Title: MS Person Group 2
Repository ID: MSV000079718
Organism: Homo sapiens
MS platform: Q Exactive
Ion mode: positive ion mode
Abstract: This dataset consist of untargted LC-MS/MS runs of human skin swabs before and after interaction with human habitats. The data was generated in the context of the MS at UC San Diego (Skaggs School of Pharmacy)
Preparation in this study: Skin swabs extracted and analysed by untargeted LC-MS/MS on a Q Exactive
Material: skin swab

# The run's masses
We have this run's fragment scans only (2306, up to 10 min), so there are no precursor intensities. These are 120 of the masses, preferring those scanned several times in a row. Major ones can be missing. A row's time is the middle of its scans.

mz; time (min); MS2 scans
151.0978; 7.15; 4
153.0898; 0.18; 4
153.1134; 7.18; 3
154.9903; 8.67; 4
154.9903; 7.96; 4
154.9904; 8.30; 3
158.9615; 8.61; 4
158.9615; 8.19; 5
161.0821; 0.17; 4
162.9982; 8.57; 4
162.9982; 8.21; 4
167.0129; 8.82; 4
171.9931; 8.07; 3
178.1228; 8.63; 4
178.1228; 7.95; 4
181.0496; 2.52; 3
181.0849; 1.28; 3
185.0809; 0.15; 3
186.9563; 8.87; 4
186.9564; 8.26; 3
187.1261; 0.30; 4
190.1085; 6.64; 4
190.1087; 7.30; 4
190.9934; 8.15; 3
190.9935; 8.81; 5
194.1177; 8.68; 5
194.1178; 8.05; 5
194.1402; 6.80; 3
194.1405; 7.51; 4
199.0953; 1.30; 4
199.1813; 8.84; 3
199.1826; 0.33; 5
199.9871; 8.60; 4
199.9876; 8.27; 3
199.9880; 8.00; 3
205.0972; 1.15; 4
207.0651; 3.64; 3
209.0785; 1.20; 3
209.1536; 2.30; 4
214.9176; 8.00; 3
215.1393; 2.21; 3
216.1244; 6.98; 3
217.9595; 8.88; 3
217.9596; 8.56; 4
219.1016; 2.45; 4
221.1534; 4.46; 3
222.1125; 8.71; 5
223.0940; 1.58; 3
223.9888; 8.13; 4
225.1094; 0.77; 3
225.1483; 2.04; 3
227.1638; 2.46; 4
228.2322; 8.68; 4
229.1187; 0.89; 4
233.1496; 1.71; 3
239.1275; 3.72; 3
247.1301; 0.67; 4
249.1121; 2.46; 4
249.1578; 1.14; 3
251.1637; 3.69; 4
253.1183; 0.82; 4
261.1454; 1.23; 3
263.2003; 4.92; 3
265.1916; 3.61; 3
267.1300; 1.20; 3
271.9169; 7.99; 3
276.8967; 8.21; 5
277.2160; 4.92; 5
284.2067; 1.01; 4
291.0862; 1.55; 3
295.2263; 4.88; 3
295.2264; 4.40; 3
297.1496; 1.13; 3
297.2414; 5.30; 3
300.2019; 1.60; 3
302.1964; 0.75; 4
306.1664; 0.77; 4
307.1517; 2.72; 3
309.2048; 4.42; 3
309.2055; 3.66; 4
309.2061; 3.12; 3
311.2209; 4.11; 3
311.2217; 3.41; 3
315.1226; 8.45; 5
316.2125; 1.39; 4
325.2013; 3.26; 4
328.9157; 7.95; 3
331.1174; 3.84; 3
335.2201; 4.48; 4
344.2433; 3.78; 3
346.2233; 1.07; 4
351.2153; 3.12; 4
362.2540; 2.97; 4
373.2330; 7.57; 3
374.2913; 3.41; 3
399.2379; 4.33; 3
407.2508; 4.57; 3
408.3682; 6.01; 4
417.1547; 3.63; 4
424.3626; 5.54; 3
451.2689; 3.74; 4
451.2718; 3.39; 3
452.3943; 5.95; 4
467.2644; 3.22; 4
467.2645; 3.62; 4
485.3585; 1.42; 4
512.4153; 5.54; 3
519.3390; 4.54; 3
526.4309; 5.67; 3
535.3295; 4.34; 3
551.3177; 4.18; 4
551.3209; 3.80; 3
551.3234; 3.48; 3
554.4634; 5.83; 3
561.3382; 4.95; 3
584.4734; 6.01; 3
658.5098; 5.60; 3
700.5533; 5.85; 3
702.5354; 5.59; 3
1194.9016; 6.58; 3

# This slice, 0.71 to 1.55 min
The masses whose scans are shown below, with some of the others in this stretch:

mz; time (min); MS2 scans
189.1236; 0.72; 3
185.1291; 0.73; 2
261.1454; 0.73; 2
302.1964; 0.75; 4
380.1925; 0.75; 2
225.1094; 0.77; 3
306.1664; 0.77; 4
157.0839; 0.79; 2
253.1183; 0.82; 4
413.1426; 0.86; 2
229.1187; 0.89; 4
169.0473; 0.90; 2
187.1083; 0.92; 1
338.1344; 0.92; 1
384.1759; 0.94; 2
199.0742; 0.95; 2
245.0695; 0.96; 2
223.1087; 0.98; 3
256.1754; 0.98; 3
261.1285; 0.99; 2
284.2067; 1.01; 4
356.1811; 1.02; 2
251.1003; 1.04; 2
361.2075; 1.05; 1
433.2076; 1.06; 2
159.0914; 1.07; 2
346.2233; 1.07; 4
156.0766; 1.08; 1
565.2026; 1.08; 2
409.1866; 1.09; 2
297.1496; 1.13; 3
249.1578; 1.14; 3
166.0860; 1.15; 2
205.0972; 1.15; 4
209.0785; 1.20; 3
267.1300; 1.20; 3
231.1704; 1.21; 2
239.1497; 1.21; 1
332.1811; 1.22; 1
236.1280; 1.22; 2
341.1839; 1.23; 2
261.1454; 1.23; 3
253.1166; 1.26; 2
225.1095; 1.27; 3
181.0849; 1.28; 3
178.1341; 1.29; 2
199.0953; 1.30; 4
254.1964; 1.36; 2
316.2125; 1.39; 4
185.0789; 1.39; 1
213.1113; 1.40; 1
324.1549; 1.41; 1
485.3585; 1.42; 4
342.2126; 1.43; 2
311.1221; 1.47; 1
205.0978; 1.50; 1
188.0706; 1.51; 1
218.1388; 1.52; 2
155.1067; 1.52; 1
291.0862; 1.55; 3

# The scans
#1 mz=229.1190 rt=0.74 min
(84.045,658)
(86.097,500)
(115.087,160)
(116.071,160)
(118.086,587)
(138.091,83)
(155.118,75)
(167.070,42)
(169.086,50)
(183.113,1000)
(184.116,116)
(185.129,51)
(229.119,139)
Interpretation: Tentative: Pyroglutamylvaline (C10H16N2O4, [M+H]+), CC(C)C(NC(=O)C1CCC(=O)N1)C(=O)O, or a close isomer. Compound class: Carboxylic acids and derivatives.
Fragment ions:
84.045: C4H6NO+
86.097: C5H12N+
116.071: C5H10NO2+
118.086: C5H12NO2+
138.091: C8H12NO+
155.118: C8H15N2O+
183.113: C9H15N2O2+
229.119: precursor

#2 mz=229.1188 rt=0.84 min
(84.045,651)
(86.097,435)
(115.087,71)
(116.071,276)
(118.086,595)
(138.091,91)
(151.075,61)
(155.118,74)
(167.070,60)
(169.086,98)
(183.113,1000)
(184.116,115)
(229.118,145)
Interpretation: Formula C10H16N2O4, ion [M+H]+. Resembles Pyroglutamylvaline (CC(C)C(NC(=O)C1CCC(=O)N1)C(=O)O) but not peak for peak; possibly an isomer. (Organic acids and derivatives / Carboxylic acids and derivatives).
Fragment ions:
84.045: C4H6NO+
86.097: C5H12N+
116.071: C5H10NO2+
118.086: C5H12NO2+
138.091: C8H12NO+
155.118: C8H15N2O+
183.113: C9H15N2O2+
229.118: precursor

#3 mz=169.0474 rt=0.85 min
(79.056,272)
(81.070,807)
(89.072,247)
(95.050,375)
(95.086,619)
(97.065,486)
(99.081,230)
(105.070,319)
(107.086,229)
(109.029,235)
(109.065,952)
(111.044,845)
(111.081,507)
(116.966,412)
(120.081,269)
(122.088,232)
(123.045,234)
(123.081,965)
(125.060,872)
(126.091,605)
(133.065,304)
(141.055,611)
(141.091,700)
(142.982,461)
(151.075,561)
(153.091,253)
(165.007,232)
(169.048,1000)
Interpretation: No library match. Formula: undetermined. Fragments with one fitting formula: 97.065 C6H9O+, 89.072 C3H9N2O+.

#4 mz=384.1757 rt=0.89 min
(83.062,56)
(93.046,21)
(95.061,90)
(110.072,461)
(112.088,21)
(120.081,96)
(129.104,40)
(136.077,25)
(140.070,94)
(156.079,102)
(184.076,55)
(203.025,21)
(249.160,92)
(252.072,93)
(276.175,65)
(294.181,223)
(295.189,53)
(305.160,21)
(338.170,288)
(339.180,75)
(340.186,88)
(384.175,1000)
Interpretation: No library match. Ranked ion formulas (unconfirmed): C17H26N3O7+ 0.63. The first would be C17H25N3O7 as [M+H]+. Under C17H26N3O7+: assigned product ions: 340.186 C16H26N3O5+, 338.170 C16H24N3O5+, 294.181 C15H24N3O3+, 249.160 C14H21N2O2+, 184.076 C12H10NO+, 140.070 C7H10NO2+, 136.077 C8H10NO+, 120.081 C8H10N+, 110.072 C5H8N3+, 95.061 C5H7N2+. Mass differences fit CO2 to 340.186, CH2O2 to 338.170.

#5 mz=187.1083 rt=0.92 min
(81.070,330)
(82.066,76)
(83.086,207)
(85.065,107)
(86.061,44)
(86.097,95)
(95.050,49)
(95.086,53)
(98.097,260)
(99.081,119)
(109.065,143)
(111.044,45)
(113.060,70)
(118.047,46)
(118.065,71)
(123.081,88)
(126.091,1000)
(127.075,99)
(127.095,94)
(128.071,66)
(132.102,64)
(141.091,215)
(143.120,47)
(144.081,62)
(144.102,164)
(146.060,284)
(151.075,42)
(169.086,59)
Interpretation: Ion C8H15N2O3+, likely [M+H]+ of C8H14N2O3; structure open. Confidence 0.79.
Fragment ions:
81.070: C6H9+
82.066: C5H8N+
83.086: C6H11+
85.065: C5H9O+
86.061: C4H8NO+
86.097: C5H12N+
95.050: C6H7O+
95.086: C7H11+
98.097: C6H12N+
99.081: C6H11O+
109.065: C7H9O+
111.044: C6H7O2+
113.060: C6H9O2+
126.091: C7H12NO+
127.075: C7H11O2+
128.071: C6H10NO2+
132.102: C6H14NO2+
144.102: C7H14NO2+

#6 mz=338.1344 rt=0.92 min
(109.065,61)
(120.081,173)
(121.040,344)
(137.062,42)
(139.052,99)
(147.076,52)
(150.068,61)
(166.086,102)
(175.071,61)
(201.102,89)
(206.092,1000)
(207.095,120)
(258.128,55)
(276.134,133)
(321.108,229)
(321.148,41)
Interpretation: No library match. Ranked ion formulas (unconfirmed): C15H20N3O6+ 0.83. Under C15H20N3O6+: peaks explained: 321.108 C15H17N2O6+, 276.134 C14H18N3O3+, 206.092 C10H12N3O2+, 201.102 C12H13N2O+, 175.071 C6H11N2O4+, 166.086 C9H12NO2+, 147.076 C5H11N2O3+, 121.040 C6H5N2O+, 120.081 C8H10N+, 109.065 C7H9O+. Mass differences fit NH3 to 321.108, C5H8O4 to 206.092.

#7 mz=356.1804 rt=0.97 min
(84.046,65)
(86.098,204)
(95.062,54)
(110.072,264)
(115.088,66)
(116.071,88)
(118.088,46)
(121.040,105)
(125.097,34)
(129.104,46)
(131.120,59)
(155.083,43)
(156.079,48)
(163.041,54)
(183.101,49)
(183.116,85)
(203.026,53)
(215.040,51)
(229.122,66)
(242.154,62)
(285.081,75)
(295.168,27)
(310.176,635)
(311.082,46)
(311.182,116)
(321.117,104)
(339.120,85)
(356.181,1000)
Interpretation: Ion C16H26N3O6+, likely [M+H]+ of C16H25N3O6; structure open. Confidence 0.80.
Fragment ions:
110.072: C5H8N3+
116.071: C5H10NO2+
121.040: C6H5N2O+
125.097: C8H13O+
183.101: C10H15O3+
229.122: C15H17O2+
310.176: C15H24N3O4+
356.181: precursor

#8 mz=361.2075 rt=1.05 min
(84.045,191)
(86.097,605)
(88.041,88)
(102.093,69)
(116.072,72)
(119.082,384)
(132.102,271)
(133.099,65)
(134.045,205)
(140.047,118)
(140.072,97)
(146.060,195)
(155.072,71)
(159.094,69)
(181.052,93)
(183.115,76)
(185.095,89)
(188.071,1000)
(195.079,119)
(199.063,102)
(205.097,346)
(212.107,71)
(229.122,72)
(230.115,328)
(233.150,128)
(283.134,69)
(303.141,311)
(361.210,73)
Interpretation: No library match. Formula: undetermined. Fragments with one fitting formula: 86.097 C5H12N+, 84.045 C4H6NO+. Often a marker: 86.097 (leucine or isoleucine immonium), 84.045 (glutamate or glutamine fragment); isomers are possible.

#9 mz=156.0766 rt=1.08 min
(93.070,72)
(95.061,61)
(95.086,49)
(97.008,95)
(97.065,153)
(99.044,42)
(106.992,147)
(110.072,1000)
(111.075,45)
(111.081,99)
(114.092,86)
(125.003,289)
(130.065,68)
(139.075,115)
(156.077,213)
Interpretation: [M+H]+ of C6H9N3O2; best candidate, uncertain: histidine, NC(Cc1c[nH]cn1)C(=O)O. The call may need more than this one scan. Confidence 0.55.
Candidates for C6H9N3O2 [M+H]+, with the chance of each:
histidine, NC(Cc1c[nH]cn1)C(=O)O, p=0.55
not listed, p=0.45
Fragment ions:
95.061: C5H7N2+
99.044: C5H7O2+
110.072: C5H8N3+
156.077: precursor

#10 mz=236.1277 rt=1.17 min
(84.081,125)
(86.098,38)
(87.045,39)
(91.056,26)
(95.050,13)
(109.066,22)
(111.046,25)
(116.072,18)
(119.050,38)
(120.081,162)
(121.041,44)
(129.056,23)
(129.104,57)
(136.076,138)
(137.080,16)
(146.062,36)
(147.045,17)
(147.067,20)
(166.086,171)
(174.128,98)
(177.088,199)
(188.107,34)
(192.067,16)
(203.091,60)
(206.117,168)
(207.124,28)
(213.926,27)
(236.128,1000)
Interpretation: Ion C13H18NO3+, likely [M+H]+ of C13H17NO3; structure open. Confidence 0.91.
Fragment ions:
84.081: C5H10N+
95.050: C6H7O+
119.050: C8H7O+
120.081: C8H10N+
129.056: C9H7N+•
136.076: C8H10NO+
166.086: C9H12NO2+
174.128: C12H16N+
188.107: C12H14NO+
206.117: C12H16NO2+
236.128: precursor

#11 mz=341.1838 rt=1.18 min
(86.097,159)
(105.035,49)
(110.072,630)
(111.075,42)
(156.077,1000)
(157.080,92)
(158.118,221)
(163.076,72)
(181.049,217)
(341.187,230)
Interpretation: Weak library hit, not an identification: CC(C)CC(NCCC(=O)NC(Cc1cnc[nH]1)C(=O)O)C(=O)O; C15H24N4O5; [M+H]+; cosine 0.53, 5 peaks. Formula: undetermined. Fragments with one fitting formula: 86.097 C5H12N+.

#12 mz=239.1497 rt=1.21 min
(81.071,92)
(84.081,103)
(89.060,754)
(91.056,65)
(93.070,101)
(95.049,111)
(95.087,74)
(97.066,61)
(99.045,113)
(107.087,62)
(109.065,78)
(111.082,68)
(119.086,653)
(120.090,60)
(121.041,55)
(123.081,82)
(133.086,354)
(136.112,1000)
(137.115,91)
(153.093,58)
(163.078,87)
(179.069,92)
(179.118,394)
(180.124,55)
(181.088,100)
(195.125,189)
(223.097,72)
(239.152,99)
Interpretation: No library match. Formula: undetermined. Fragments with one fitting formula: 136.112 C9H14N+, 89.060 C4H9O2+, 84.081 C5H10N+. Often a marker: 89.060 (polyethylene glycol unit); isomers are possible.

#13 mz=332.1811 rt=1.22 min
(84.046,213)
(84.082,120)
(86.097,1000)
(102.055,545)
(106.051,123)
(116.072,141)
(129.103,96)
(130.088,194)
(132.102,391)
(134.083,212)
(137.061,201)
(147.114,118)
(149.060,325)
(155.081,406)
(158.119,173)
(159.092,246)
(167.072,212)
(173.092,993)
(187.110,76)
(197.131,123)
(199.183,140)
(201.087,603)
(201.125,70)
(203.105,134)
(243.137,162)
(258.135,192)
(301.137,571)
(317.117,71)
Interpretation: Tentative composition C14H26N3O6+. Confidence 0.56.
Fragment ions:
84.082: C5H10N+
86.097: C5H12N+
102.055: C4H8NO2+
129.103: C6H13N2O+
132.102: C6H14NO2+
149.060: C9H9O2+
155.081: C7H11N2O2+
159.092: C10H11N2+
167.072: C12H9N+•
173.092: C7H13N2O3+
201.087: C8H13N2O4+
203.105: C11H13N3O+•
243.137: C14H17N3O+•
258.135: C12H20NO5+

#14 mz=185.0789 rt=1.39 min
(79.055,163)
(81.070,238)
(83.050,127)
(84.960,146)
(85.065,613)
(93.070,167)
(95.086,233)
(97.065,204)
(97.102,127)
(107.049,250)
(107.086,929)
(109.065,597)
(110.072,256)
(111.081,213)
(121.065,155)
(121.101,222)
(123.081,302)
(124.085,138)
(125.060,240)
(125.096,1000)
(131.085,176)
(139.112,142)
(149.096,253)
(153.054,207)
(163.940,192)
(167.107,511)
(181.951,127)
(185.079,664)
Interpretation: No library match. Formula: undetermined. Fragments with one fitting formula: 85.065 C5H9O+.

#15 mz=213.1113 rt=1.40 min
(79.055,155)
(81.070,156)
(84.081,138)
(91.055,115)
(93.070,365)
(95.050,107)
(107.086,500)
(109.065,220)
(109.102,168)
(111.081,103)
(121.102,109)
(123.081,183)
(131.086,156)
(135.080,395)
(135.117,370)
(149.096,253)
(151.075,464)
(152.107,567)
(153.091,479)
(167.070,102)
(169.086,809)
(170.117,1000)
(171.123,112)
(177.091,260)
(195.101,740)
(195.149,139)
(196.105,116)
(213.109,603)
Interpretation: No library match. Formula: undetermined. Mass differences fit H2O to 195.101, 2 H2O to 177.091, C2H4O2 to 153.091, CH2O2 + H2O to 149.096. Fragments with one fitting formula: 135.117 C10H15+, 123.081 C8H11O+, 121.102 C9H13+, 111.081 C7H11O+, 109.102 C8H13+, 109.065 C7H9O+, 107.086 C8H11+, 95.050 C6H7O+, 93.070 C7H9+, 91.055 C7H7+, 84.081 C5H10N+, 81.070 C6H9+, 79.055 C6H7+.

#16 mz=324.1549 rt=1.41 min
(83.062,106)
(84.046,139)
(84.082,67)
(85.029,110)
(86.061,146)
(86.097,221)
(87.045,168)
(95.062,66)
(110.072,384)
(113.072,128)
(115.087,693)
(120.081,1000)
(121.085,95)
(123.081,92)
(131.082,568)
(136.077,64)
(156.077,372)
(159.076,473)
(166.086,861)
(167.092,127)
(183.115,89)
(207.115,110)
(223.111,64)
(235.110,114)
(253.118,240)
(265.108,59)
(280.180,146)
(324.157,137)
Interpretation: Likely Ala-Ser-Phe, CC(N)C(=O)NC(CO)C(=O)NC(Cc1ccccc1)C(=O)O or a close isomer (C15H21N3O5, [M+H]+). Confidence 0.72. Class: Polypeptides.
Fragment ions:
86.097: C5H12N+
110.072: C5H8N3+
115.087: C5H11N2O+
120.081: C8H10N+
123.081: C8H11O+
131.082: C5H11N2O2+
156.077: C6H10N3O2+
159.076: C6H11N2O3+
166.086: C9H12NO2+
235.110: C15H13N3+•
253.118: C12H17N2O4+
265.108: C14H17O5+
324.157: precursor

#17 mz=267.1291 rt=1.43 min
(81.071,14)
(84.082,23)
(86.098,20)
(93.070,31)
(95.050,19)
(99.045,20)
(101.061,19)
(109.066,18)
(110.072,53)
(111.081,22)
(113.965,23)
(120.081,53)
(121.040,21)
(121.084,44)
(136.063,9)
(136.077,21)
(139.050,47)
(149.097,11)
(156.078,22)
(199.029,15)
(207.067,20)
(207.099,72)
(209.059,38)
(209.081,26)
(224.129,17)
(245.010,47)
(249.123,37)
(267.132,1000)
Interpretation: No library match. Formula: undetermined. Fragments with one fitting formula: 136.077 C8H10NO+, 120.081 C8H10N+, 84.082 C5H10N+. Often a marker: 136.077 (tyrosine immonium), 120.081 (phenylalanine immonium), 84.082 (lysine or pipecolate immonium); isomers are possible.

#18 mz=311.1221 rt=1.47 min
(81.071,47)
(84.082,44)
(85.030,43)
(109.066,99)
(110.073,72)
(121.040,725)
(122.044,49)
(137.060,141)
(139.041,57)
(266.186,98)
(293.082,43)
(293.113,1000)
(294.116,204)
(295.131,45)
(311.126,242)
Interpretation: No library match. Ranked ion formulas (unconfirmed): C14H19N2O6+ 0.67. The first would be C14H18N2O6 as [M+H]+. Under C14H19N2O6+: peaks explained: 293.113 C14H17N2O5+, 137.060 C8H9O2+, 121.040 C6H5N2O+. Mass differences fit H2O to 293.113.

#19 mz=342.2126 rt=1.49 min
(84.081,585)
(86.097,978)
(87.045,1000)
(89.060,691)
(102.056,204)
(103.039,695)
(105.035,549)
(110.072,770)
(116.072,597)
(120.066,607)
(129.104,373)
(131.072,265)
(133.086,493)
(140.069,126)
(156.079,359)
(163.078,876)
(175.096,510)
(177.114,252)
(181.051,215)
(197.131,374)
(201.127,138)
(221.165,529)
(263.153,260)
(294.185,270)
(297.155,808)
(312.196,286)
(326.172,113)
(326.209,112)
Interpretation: Tentative composition C14H32NO8+. A better scan would help confirm this. Confidence 0.88.
Fragment ions:
87.045: C4H7O2+
89.060: C4H9O2+
103.039: C4H7O3+
133.086: C6H13O3+
175.096: C8H15O4+
177.114: C11H15NO+•
297.155: C12H25O8+

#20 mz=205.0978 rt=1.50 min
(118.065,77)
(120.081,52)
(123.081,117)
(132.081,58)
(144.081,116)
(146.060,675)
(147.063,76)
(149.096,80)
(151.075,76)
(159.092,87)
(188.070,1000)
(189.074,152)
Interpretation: Level 3: C11H12N2O2 | [M+H]+ | Tryptophan or isomer | NC(Cc1c[nH]c2ccccc12)C(=O)O Could also be O=C(O)CNCc1c[nH]c2ccccc12.
Fragment ions:
118.065: C8H8N+
132.081: C9H10N+
144.081: C10H10N+
146.060: C9H8NO+
159.092: C10H11N2+
188.070: C11H10NO2+

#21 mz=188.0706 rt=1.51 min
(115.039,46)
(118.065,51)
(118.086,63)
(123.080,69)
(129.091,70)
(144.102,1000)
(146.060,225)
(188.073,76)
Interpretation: Elutes with scan 20, and the two masses fit one molecule, C11H12N2O2, as [M+H]+ there and [M+H-NH3]+ here. The ion is then C11H10NO2+.

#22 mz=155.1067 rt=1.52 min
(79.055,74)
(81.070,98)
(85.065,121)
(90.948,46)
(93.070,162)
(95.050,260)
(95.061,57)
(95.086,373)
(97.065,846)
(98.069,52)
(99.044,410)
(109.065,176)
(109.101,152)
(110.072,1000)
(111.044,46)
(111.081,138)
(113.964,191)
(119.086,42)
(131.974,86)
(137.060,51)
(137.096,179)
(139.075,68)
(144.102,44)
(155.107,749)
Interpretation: Ion C9H15O2+, likely [M+H]+ of C9H14O2; structure open. Confidence 0.82.
Fragment ions:
79.055: C6H7+
81.070: C6H9+
85.065: C5H9O+
93.070: C7H9+
95.050: C6H7O+
95.086: C7H11+
97.065: C6H9O+
99.044: C5H7O2+
109.065: C7H9O+
109.101: C8H13+
111.044: C6H7O2+
111.081: C7H11O+
119.086: C9H11+
137.096: C9H13O+
139.075: C8H11O2+
155.107: precursor

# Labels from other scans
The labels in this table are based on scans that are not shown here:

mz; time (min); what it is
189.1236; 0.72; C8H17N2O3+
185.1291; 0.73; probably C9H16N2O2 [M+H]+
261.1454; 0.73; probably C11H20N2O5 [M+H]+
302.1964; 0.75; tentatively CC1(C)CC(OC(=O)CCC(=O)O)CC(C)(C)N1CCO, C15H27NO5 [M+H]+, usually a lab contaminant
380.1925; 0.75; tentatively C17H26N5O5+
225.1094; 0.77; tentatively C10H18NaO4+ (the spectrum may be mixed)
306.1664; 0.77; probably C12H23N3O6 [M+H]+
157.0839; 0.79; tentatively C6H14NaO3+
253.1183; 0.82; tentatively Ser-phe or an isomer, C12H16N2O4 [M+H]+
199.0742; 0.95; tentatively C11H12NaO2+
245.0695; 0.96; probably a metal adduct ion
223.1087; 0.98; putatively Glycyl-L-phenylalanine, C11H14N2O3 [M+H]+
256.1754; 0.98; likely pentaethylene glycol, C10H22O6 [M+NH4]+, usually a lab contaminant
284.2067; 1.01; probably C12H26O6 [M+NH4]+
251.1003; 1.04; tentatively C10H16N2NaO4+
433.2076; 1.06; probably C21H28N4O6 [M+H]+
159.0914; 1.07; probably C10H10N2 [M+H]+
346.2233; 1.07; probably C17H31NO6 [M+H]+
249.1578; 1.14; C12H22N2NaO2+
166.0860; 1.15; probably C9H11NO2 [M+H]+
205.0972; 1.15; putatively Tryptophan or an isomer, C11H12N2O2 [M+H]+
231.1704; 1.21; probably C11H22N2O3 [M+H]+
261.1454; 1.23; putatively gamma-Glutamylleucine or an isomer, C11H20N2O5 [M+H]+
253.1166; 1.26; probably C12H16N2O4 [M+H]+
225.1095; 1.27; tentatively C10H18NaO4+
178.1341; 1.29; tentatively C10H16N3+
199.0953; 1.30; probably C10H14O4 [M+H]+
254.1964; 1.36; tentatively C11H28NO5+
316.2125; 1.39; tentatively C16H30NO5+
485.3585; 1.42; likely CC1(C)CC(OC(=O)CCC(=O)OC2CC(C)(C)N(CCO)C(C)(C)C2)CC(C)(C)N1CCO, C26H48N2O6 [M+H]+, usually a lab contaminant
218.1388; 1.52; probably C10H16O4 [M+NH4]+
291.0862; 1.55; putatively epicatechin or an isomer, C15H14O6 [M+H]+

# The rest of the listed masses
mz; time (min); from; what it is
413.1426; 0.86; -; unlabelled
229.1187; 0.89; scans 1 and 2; tentatively Pyroglutamylvaline or an isomer, C10H16N2O4 [M+H]+
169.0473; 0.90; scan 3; unlabelled
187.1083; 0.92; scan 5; probably C8H14N2O3 [M+H]+
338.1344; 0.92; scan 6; unlabelled
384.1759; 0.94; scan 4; unlabelled
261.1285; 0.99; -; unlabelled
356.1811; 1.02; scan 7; probably C16H25N3O6 [M+H]+
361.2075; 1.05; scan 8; unlabelled
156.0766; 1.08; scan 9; tentatively histidine, C6H9N3O2 [M+H]+
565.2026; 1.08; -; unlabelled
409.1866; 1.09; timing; probably [2M+H]+ of the molecule that gives 205.0972 (putatively Tryptophan or an isomer)
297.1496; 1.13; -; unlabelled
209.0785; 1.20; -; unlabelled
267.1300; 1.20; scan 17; unlabelled
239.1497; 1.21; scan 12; unlabelled
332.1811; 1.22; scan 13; tentatively C14H26N3O6+
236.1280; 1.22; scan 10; probably C13H17NO3 [M+H]+
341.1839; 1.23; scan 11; unlabelled
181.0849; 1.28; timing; probably [M+H-H2O]+ of the molecule that gives 199.0953 (C10H14O4)
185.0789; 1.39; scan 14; unlabelled
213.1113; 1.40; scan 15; unlabelled
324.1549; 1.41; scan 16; likely Ala-Ser-Phe or an isomer, C15H21N3O5 [M+H]+
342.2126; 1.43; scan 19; tentatively C14H32NO8+
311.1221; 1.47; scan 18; unlabelled
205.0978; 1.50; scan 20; tentatively Tryptophan or an isomer, C11H12N2O2 [M+H]+
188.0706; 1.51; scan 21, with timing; probably [M+H-NH3]+ of the molecule that gives 205.0978 (tentatively Tryptophan or an isomer)
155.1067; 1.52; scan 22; probably C9H14O2 [M+H]+

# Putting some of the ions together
- At 1.15 min, 2 masses probably come from one molecule, putatively Tryptophan or an isomer (C11H12N2O2): 205.0972 [M+H]+ and 409.1866 [2M+H]+.
- At 1.30 min, 2 masses probably come from one molecule, C10H14O4: 199.0953 [M+H]+ and 181.0849 [M+H-H2O]+.
- At 1.50 min, 2 masses probably come from one molecule, tentatively Tryptophan or an isomer (C11H12N2O2): 205.0978 [M+H]+ and 188.0706 [M+H-NH3]+.